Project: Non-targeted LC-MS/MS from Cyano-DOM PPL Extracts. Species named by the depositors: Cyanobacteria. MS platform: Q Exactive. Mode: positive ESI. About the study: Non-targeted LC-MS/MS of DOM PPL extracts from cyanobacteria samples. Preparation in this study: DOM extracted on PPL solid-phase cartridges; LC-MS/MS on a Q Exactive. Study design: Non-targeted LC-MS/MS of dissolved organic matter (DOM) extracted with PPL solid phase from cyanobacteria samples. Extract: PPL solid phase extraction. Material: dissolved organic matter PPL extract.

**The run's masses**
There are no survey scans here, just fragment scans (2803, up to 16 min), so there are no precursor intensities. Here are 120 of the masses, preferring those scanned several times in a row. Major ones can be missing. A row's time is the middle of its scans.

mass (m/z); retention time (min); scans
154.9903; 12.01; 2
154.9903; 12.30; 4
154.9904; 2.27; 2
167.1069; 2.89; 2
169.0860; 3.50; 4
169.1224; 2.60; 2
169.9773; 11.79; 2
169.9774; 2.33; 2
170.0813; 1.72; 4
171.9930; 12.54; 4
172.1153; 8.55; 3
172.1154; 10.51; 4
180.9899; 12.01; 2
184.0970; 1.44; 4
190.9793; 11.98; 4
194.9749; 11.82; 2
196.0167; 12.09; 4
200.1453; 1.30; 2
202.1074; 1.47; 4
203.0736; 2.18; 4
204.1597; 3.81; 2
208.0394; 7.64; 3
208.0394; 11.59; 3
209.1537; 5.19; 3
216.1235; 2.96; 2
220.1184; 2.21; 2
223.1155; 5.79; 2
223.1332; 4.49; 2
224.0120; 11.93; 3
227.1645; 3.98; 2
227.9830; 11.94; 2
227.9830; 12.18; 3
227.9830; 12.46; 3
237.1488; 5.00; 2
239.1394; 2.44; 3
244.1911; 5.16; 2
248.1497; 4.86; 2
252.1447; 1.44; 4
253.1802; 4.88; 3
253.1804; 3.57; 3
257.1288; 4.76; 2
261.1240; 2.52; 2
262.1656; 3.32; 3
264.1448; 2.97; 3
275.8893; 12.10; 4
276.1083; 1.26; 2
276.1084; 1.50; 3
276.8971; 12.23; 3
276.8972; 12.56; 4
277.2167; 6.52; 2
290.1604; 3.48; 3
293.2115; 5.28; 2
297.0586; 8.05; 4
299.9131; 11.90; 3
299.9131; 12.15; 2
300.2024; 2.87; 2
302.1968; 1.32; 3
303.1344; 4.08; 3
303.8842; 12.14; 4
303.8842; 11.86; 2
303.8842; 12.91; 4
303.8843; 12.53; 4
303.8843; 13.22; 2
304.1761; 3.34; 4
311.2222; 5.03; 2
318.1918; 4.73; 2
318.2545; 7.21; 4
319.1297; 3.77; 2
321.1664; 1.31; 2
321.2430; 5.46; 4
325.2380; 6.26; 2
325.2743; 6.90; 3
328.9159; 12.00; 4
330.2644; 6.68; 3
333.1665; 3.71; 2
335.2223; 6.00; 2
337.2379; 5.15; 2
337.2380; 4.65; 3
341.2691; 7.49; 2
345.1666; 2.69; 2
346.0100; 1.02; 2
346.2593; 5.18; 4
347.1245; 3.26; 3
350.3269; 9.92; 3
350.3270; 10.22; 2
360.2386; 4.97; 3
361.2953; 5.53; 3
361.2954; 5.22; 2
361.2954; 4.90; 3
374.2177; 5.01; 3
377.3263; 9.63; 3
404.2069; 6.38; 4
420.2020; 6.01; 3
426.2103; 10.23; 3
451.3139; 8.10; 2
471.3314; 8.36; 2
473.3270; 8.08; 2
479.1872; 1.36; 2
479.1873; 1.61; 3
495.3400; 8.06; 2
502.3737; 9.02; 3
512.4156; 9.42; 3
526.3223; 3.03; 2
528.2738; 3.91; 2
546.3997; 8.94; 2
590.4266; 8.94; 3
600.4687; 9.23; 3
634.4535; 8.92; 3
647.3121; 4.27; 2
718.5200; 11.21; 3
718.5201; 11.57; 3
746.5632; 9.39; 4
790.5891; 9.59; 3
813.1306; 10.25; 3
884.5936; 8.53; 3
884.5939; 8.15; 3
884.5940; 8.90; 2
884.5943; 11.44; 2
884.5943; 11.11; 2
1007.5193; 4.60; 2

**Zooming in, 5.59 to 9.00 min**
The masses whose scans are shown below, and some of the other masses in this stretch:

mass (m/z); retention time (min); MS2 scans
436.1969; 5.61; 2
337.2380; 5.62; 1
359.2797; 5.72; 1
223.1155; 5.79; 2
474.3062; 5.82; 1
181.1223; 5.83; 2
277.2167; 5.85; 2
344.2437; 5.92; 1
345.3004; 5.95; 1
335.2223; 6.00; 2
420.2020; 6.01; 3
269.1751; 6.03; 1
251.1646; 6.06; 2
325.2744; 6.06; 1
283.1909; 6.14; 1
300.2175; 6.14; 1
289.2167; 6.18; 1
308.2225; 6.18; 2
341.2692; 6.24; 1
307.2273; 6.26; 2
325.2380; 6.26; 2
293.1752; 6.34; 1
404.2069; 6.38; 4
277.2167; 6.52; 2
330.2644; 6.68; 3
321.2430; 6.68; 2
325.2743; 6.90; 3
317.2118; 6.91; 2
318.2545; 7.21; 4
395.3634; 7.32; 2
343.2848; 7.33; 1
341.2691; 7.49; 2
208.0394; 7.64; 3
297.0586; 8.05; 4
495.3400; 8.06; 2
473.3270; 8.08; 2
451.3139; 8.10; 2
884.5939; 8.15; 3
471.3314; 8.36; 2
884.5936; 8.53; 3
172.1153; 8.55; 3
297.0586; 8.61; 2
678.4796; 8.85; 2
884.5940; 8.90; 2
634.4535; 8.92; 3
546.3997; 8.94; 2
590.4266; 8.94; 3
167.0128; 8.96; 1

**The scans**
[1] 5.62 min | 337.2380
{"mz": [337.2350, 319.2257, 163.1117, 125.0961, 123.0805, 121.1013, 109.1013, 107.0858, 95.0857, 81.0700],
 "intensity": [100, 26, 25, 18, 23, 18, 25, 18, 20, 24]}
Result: Low-mass fragments fit 163.1117 C11H15O+, 125.0961 C8H13O+, 123.0805 C8H11O+, 121.1013 C9H13+, 109.1013 C8H13+, 107.0858 C8H11+, 95.0857 C7H11+, 81.0700 C6H9+.

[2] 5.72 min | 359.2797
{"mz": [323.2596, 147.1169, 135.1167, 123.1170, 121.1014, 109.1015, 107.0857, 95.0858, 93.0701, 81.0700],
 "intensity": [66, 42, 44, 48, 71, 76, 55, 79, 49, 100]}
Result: Likely formula C20H38O5 ([M+H]+, ion C20H39O5+). Estimated probability 0.92. Class: Prenol lipids.
Peaks:
81.0700 C6H9+
93.0701 C7H9+
95.0858 C7H11+
107.0857 C8H11+
109.1015 C8H13+
121.1014 C9H13+
123.1170 C9H15+
135.1167 C10H15+
147.1169 C11H15+

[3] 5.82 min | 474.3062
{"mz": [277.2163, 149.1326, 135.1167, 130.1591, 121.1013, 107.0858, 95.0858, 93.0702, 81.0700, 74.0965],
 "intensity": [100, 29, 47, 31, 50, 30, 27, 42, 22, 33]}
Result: Composition C24H44NO8+; not identified further. Estimated probability 0.96.
Peaks:
81.0700 C6H9+
93.0702 C7H9+
95.0858 C7H11+
107.0858 C8H11+
121.1013 C9H13+
135.1167 C10H15+
149.1326 C11H17+
277.2163 C18H29O2+

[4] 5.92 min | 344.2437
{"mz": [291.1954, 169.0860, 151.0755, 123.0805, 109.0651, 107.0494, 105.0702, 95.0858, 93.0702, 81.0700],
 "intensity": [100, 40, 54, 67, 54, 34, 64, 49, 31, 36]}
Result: Composition C18H34NO5+; not identified further. Estimated probability 1.00.
Peaks:
81.0700 C6H9+
93.0702 C7H9+
95.0858 C7H11+
105.0702 C8H9+
107.0494 C7H7O+
109.0651 C7H9O+
123.0805 C8H11O+
151.0755 C9H11O2+
169.0860 C9H13O3+
291.1954 C18H27O3+ (loss of 2 H2O + NH3)

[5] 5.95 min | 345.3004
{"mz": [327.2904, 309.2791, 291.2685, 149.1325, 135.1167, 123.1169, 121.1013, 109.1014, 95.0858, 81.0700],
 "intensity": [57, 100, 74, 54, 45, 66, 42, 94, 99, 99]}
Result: Likely formula C20H40O4 ([M+H]+, ion C20H41O4+). Estimated probability 0.88.
Peaks:
81.0700 C6H9+
95.0858 C7H11+
109.1014 C8H13+
121.1013 C9H13+
123.1169 C9H15+
135.1167 C10H15+
149.1325 C11H17+
291.2685 C20H35O+ (loss of 3 H2O)
309.2791 C20H37O2+ (loss of 2 H2O)
327.2904 C20H39O3+ (loss of H2O)

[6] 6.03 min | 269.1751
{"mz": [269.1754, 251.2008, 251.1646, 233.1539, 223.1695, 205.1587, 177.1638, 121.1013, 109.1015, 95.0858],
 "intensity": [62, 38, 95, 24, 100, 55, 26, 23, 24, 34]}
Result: Likely formula C15H24O4 ([M+H]+, ion C15H25O4+). Estimated probability 0.76.
Peaks:
95.0858 C7H11+
109.1015 C8H13+
121.1013 C9H13+
177.1638 C13H21+ (loss of C2H4O4)
205.1587 C14H21O+ (loss of CH2O2 + H2O)
223.1695 C14H23O2+ (loss of CH2O2)
233.1539 C15H21O2+ (loss of 2 H2O)
251.1646 C15H23O3+ (loss of H2O)
269.1754 C15H25O4+ (precursor)

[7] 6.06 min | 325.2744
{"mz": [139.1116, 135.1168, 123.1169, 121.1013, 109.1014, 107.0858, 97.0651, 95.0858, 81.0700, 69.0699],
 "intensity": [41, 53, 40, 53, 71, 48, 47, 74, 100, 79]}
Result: Composition C20H37O3+; not identified further. Estimated probability 1.00.
Peaks:
69.0699 C5H9+
81.0700 C6H9+
95.0858 C7H11+
97.0651 C6H9O+
107.0858 C8H11+
109.1014 C8H13+
121.1013 C9H13+
123.1169 C9H15+
135.1168 C10H15+
139.1116 C9H15O+

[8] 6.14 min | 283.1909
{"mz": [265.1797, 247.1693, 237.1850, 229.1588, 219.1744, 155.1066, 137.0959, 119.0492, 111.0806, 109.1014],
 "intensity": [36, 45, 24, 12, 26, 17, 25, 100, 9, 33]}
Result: Composition C16H27O4+; not identified further. Estimated probability 0.99.
Peaks:
109.1014 C8H13+
111.0806 C7H11O+
119.0492 C8H7O+
137.0959 C9H13O+
155.1066 C9H15O2+
219.1744 C15H23O+ (loss of CH2O2 + H2O)
229.1588 C16H21O+ (loss of 3 H2O)
237.1850 C15H25O2+ (loss of CH2O2)
247.1693 C16H23O2+ (loss of 2 H2O)
265.1797 C16H25O3+ (loss of H2O)

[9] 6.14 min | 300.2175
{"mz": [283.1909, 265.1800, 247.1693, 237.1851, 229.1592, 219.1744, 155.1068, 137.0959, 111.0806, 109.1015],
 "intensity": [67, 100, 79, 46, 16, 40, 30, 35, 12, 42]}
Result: Composition C16H30NO4+; not identified further. Estimated probability 1.00.
Peaks:
109.1015 C8H13+
111.0806 C7H11O+
137.0959 C9H13O+
155.1068 C9H15O2+
219.1744 C15H23O+
229.1592 C16H21O+
237.1851 C15H25O2+ (loss of CH5NO2)
247.1693 C16H23O2+ (loss of 2 H2O + NH3)
265.1800 C16H25O3+ (loss of H2O + NH3)
283.1909 C16H27O4+ (loss of NH3)

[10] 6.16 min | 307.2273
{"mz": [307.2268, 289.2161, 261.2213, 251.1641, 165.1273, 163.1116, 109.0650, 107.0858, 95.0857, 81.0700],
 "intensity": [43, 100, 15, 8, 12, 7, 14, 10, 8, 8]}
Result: Composition C19H31O3+; not identified further. Estimated probability 1.00.
Peaks:
81.0700 C6H9+
95.0857 C7H11+
107.0858 C8H11+
109.0650 C7H9O+
163.1116 C11H15O+
165.1273 C11H17O+
251.1641 C15H23O3+ (loss of C4H8)
261.2213 C18H29O+ (loss of CH2O2)
289.2161 C19H29O2+ (loss of H2O)
307.2268 C19H31O3+ (precursor)

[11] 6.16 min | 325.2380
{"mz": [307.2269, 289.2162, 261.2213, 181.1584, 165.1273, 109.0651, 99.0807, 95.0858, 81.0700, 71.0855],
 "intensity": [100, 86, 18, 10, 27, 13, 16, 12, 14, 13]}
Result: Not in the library, but it fragments like FA 18:2;O offset by +27.9949 = +CO. 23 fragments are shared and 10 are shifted. That gives C19H32O4 ([M+H]+). The scaffold is a hypothesis.
Peaks:
81.0700 C6H9+
95.0858 C7H11+
99.0807 C6H11O+
109.0651 C7H9O+
165.1273 C11H17O+
181.1584 C12H21O+
261.2213 C18H29O+ (loss of CH2O2 + H2O)
289.2162 C19H29O2+ (loss of 2 H2O)
307.2269 C19H31O3+ (loss of H2O)

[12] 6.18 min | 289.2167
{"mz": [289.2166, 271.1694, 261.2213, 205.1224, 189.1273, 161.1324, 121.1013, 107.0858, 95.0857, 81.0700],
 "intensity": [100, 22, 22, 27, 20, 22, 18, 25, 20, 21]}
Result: Appears at about the same time as scan 11, and the two masses fit one molecule, C19H32O4, as [M+H]+ there and [M+H-2H2O]+ here. The ion is then C19H29O2+.
Peaks:
81.0700 C6H9+
95.0857 C7H11+
107.0858 C8H11+
121.1013 C9H13+
161.1324 C12H17+
189.1273 C13H17O+
205.1224 C13H17O2+ (loss of C6H12)
261.2213 C18H29O+ (loss of CO)
289.2166 C19H29O2+ (precursor)

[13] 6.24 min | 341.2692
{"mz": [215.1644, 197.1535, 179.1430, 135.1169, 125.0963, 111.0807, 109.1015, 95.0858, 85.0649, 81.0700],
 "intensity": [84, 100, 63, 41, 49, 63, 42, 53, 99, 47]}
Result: Likely formula C20H36O4 ([M+H]+, ion C20H37O4+). Estimated probability 0.83.
Peaks:
81.0700 C6H9+
85.0649 C5H9O+
95.0858 C7H11+
109.1015 C8H13+
111.0807 C7H11O+
125.0963 C8H13O+
135.1169 C10H15+
179.1430 C12H19O+
197.1535 C12H21O2+
215.1644 C12H23O3+

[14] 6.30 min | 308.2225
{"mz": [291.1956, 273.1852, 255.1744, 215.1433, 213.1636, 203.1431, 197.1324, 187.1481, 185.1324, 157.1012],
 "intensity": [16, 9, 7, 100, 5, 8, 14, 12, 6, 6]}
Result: Composition C18H30NO3+; not identified further. Estimated probability 1.00.
Peaks:
157.1012 C12H13+
187.1481 C14H19+
197.1324 C15H17+
203.1431 C14H19O+
213.1636 C16H21+
215.1433 C15H19O+
255.1744 C18H23O+ (loss of 2 H2O + NH3)
273.1852 C18H25O2+ (loss of H2O + NH3)
291.1956 C18H27O3+ (loss of NH3)

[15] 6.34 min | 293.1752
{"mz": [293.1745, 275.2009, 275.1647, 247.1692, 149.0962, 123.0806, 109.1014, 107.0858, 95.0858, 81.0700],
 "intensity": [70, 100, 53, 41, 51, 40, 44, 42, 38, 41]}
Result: Composition C17H25O4+; not identified further. Estimated probability 0.99.
Peaks:
81.0700 C6H9+
95.0858 C7H11+
107.0858 C8H11+
109.1014 C8H13+
123.0806 C8H11O+
149.0962 C10H13O+
247.1692 C16H23O2+ (loss of CH2O2)
275.1647 C17H23O3+ (loss of H2O)
293.1745 C17H25O4+ (precursor)

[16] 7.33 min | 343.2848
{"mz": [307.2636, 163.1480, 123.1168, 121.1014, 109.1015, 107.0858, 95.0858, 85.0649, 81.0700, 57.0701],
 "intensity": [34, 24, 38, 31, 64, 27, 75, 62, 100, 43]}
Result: Likely formula C20H38O4 ([M+H]+, ion C20H39O4+). Estimated probability 0.80.
Peaks:
57.0701 C4H9+
81.0700 C6H9+
85.0649 C5H9O+
95.0858 C7H11+
107.0858 C8H11+
109.1015 C8H13+
121.1014 C9H13+
123.1168 C9H15+
163.1480 C12H19+
307.2636 C20H35O2+ (loss of 2 H2O)

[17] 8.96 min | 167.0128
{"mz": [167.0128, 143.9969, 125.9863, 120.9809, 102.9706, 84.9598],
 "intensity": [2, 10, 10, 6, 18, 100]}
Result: Probably not a sample metabolite as such: calcium adduct ion, CaC5H7N2O2+. Estimated probability 0.89.

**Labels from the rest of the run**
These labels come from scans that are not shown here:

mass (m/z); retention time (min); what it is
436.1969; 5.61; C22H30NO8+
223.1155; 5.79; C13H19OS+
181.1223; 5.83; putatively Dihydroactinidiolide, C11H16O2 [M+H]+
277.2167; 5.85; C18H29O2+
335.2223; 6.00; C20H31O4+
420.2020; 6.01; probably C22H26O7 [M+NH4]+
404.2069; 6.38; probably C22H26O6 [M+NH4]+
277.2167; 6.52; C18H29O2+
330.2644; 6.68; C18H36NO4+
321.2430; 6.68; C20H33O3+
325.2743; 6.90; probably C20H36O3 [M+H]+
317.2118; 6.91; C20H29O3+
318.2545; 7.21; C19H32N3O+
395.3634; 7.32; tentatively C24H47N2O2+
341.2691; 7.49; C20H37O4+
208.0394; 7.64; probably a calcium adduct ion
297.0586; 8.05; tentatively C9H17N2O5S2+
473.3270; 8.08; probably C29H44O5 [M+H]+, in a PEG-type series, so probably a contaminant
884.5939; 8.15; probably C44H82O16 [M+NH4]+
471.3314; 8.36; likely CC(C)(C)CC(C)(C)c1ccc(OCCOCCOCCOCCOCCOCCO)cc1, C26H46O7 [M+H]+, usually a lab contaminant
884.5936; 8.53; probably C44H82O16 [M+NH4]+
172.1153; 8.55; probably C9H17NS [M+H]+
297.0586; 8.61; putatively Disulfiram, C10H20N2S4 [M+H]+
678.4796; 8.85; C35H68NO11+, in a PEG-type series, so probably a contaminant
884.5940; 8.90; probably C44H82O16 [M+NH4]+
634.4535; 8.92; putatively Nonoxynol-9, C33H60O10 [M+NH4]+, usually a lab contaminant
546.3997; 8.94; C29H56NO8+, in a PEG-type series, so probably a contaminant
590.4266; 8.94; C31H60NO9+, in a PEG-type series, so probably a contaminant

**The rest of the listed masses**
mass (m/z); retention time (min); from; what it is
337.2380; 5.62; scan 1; unknown
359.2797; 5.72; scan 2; probably C20H38O5 [M+H]+
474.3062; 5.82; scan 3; C24H44NO8+
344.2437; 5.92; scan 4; C18H34NO5+
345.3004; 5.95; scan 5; probably C20H40O4 [M+H]+
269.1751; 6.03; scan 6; probably C15H24O4 [M+H]+
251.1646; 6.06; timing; probably [M+H-H2O]+ of the molecule that gives 269.1751 (C15H24O4)
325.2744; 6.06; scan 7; C20H37O3+
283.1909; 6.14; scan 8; C16H27O4+
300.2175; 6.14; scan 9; C16H30NO4+
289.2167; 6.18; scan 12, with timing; probably [M+H-2H2O]+ of the molecule that gives 325.2380 (C19H32O4)
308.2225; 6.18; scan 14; C18H30NO3+
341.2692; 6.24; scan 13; probably C20H36O4 [M+H]+
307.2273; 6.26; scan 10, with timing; probably [M+H-H2O]+ of the molecule that gives 325.2380 (C19H32O4)
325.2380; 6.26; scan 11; probably C19H32O4 [M+H]+
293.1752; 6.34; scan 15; C17H25O4+
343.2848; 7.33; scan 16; probably C20H38O4 [M+H]+
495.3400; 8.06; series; probably an ethoxylated polymer, in a series with steps of C2H4O
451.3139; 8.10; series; probably an ethoxylated polymer, in a series with steps of C2H4O
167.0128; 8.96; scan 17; probably a calcium adduct ion

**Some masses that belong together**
- At 6.03 min, 2 masses probably come from one molecule, C15H24O4: 269.1751 [M+H]+ and 251.1646 [M+H-H2O]+.
- At 6.26 min, 3 masses probably come from one molecule, C19H32O4: 325.2380 [M+H]+, 307.2273 [M+H-H2O]+ and 289.2167 [M+H-2H2O]+.